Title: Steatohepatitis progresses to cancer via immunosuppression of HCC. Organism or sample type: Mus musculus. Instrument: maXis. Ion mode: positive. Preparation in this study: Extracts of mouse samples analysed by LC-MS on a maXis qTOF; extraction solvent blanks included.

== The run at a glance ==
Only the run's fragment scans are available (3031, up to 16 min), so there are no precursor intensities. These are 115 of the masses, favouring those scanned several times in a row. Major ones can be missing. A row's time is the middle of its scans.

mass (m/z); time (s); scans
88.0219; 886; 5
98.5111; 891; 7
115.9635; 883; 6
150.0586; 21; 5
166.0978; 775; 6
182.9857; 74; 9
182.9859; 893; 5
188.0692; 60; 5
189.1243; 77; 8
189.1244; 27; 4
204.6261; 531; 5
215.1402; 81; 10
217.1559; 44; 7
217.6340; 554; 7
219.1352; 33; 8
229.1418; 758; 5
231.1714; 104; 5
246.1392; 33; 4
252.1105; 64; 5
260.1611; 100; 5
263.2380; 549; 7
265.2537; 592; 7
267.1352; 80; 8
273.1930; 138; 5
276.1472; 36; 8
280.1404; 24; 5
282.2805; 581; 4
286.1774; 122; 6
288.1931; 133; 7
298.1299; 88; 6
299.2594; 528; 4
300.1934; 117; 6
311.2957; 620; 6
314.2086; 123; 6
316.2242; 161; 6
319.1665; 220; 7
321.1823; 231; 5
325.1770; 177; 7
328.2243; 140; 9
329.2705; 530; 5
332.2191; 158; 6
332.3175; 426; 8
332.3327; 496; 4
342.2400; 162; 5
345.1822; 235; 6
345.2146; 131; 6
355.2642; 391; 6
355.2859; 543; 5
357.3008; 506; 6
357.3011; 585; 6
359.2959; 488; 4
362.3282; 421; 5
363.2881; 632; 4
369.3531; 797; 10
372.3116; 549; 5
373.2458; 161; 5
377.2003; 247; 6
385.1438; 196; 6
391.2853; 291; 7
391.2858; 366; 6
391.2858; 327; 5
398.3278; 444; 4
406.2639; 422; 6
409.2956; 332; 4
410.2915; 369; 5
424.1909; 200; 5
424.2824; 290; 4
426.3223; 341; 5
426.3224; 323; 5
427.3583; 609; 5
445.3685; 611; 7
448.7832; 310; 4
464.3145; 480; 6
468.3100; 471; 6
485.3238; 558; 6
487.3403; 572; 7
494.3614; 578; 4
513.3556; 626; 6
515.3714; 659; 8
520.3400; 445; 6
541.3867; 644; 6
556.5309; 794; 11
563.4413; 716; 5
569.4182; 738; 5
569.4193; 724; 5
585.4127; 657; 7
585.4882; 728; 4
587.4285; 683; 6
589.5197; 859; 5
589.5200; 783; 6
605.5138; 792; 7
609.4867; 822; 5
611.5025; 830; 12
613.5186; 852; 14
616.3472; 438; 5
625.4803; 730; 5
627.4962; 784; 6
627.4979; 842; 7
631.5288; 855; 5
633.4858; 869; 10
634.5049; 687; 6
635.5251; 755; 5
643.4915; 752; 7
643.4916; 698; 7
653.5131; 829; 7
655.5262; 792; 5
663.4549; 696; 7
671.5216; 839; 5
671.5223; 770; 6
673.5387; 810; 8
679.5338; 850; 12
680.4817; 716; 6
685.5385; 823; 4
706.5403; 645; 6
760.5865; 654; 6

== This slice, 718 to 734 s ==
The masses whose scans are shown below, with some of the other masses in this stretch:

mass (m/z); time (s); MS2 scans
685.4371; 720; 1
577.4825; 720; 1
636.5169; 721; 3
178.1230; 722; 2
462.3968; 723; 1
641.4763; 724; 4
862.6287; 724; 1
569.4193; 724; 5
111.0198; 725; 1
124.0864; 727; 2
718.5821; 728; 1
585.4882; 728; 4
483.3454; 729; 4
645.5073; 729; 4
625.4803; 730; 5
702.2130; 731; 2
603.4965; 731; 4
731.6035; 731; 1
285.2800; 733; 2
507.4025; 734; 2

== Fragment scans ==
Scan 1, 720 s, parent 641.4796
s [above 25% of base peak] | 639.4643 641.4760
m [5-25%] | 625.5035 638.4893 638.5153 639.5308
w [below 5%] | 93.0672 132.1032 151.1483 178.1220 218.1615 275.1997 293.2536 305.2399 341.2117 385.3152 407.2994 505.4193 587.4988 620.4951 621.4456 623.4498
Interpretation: Tentative composition C40H65O6+.

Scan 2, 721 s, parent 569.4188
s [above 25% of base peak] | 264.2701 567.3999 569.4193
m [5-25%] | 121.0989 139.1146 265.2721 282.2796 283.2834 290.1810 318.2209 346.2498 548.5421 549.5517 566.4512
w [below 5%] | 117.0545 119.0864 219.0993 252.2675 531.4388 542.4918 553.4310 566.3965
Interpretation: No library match. Formula: undetermined. Small ions: 119.0864 C9H11+, 117.0545 C5H9O3+.

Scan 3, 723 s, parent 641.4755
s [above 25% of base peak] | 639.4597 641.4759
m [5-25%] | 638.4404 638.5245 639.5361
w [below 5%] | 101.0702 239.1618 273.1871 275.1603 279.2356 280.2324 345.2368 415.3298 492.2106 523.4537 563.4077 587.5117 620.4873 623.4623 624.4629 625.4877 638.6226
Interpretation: Tentative composition C40H65O6+. This scan alone may not settle the call.

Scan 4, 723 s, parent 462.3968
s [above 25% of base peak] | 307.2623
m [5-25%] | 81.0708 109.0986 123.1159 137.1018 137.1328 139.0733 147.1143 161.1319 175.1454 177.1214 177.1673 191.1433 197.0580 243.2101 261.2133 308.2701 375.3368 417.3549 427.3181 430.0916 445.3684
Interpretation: Tentative composition C29H52NO3+.
Structure candidates for C29H48O3 [M+NH4]+, most likely first: CC(=O)OC1CCC2(C)C(=CCC3C2CCC2(C)C(C(C)CCCC(C)(C)O)CCC32)C1, p=5% | COC(=O)OC1CCC2(C)C(C=CC3C2CCC2(C)C(C(C)CCCC(C)C)CCC32)C1, p=4% | C=C(C)C(CC)CCC(C)C1CCC2C3C(OO)C=C4CC(O)CCC4(C)C3CCC12C, p=4% | other, p=87%
Peak assignments: m/z 445.3684 C29H49O3+ | m/z 307.2623 C20H35O2+ | m/z 243.2101 C18H27+ | m/z 191.1433 C13H19O+ | m/z 161.1319 C12H17+ | m/z 137.1328 C10H17+ | m/z 81.0708 C6H9+

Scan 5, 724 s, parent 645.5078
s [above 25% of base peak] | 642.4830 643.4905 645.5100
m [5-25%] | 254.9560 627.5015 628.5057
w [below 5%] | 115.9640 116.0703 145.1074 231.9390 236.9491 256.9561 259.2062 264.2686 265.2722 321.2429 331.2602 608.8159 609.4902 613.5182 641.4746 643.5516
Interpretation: Tentative composition C40H69O6+. This scan alone may not settle the call.

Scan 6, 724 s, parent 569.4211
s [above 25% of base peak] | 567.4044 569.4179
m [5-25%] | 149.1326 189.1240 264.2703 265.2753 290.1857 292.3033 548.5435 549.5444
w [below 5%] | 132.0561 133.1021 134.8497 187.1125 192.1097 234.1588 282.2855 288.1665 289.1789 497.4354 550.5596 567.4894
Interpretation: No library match. Formula: undetermined. Small ions: 149.1326 C11H17+, 133.1021 C10H13+.

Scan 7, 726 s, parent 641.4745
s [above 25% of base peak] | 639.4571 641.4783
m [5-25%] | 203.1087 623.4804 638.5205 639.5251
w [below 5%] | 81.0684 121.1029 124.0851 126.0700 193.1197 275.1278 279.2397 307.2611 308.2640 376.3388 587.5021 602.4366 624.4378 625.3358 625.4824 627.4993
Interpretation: Tentative composition C38H66NaO6+. Another ion of the same compound would help confirm this.

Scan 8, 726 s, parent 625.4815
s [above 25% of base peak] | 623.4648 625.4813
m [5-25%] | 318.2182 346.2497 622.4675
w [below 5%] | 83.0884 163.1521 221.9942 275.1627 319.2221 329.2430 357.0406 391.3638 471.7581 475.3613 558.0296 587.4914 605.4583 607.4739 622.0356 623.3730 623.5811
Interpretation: Tentative composition C40H65O5+. This scan alone may not settle the call.

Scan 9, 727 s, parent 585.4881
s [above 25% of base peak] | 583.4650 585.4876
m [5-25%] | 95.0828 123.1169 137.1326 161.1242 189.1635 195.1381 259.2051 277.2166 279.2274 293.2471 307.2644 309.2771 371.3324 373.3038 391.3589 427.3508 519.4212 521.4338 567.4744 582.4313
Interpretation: Tentative composition C38H65O4+. This scan alone may not settle the call.

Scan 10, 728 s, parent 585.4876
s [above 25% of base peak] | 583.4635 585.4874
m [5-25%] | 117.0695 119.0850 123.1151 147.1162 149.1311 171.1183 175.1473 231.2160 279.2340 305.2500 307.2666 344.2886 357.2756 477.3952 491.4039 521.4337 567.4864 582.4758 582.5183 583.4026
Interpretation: Tentative composition C38H65O4+. This scan alone may not settle the call.

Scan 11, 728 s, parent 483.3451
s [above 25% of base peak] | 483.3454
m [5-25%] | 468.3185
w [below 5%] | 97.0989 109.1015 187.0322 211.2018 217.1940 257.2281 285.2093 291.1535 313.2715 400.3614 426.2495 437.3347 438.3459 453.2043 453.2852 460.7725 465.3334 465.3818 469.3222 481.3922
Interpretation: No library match. Formula: undetermined. Neutral losses: H2O to 465.3334. Small ions: 109.1015 C8H13+.

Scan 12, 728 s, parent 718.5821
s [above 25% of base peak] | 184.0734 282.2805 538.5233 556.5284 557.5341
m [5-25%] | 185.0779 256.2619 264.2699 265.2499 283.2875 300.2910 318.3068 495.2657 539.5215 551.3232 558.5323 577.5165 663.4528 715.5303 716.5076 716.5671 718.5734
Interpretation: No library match. Formula: undetermined. Neutral losses: C6H10O5 to 556.5284.

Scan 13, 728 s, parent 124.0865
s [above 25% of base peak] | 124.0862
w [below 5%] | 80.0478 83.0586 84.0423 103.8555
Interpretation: Composition C6H10N3+; not identified further. This scan alone may not settle the call.

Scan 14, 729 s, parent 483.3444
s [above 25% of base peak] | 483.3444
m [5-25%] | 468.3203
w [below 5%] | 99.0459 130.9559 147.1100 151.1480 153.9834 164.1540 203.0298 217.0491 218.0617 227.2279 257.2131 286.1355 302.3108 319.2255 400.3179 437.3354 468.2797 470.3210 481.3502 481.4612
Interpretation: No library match. Formula: undetermined. Small ions: 151.1480 C11H19+.

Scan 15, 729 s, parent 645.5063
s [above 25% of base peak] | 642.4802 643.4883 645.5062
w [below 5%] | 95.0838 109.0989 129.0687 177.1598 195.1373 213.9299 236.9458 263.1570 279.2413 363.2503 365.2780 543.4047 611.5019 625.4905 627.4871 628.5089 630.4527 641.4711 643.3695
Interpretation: Tentative composition C38H70NaO6+. This scan alone may not settle the call.

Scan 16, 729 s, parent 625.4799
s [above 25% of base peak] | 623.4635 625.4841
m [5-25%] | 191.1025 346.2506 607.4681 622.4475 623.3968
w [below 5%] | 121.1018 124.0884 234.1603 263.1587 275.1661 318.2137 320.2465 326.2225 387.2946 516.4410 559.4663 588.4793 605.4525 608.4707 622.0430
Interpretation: Tentative composition C38H66NaO5+. Another ion of the same compound would help confirm this.

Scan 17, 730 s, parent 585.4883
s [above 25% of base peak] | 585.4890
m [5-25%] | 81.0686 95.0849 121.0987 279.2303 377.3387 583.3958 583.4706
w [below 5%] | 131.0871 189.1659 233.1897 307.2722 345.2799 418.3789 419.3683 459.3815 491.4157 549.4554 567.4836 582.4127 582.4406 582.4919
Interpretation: Tentative composition C38H65O4+. This scan alone may not settle the call.

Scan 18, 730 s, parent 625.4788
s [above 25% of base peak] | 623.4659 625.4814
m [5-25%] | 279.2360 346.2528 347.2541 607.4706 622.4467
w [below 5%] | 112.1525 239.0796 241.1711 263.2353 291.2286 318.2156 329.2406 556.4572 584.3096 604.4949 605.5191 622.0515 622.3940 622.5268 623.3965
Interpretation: Tentative composition C38H66NaO5+. Another ion of the same compound would help confirm this.

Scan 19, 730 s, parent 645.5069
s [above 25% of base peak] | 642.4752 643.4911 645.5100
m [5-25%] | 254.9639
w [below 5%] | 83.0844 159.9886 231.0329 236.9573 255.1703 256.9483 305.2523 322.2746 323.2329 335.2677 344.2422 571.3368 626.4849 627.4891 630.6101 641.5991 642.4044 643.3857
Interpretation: Tentative composition C40H69O6+. This scan alone may not settle the call.

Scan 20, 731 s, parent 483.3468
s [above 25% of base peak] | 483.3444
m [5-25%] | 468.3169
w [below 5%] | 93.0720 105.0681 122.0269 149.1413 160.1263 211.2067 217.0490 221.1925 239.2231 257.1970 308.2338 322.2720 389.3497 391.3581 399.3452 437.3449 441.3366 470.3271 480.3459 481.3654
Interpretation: Tentative composition C31H47O4+. This scan alone may not settle the call.

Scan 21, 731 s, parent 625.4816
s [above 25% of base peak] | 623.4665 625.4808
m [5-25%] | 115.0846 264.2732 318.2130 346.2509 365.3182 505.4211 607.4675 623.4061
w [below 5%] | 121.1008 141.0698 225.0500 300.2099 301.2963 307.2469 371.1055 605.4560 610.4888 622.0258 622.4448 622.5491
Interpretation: Tentative composition C40H65O5+. This scan alone may not settle the call.

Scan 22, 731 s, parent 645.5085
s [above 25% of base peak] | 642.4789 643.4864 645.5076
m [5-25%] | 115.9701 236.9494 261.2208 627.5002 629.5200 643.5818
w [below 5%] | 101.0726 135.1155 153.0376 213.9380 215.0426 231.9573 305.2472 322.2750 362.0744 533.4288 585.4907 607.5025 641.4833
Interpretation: Tentative composition C40H69O6+. This scan alone may not settle the call.

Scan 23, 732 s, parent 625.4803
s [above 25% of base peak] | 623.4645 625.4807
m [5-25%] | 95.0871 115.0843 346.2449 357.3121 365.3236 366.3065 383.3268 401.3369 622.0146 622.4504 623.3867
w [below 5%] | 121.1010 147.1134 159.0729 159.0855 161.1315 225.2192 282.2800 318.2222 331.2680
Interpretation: Composition C38H66NaO5+; not identified further. Another ion of the same compound would help confirm this.

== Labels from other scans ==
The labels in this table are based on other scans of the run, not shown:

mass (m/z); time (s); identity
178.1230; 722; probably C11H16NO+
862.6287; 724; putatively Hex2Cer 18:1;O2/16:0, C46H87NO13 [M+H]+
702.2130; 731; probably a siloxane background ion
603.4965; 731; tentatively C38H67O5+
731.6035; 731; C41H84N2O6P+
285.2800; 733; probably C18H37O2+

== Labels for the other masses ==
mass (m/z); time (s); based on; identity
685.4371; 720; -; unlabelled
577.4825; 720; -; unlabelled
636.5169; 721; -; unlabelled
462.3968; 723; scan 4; tentatively C29H52NO3+
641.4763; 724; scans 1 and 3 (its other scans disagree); tentatively C40H65O6+
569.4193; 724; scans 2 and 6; unlabelled
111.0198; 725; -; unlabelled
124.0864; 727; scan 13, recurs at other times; probably C6H10N3+ (perhaps background, or a peak's tail)
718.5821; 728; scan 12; unlabelled
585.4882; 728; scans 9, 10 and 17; tentatively C38H65O4+
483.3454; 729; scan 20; tentatively C31H47O4+
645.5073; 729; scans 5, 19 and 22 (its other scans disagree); tentatively C40H69O6+
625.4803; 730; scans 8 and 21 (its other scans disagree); tentatively C40H65O5+
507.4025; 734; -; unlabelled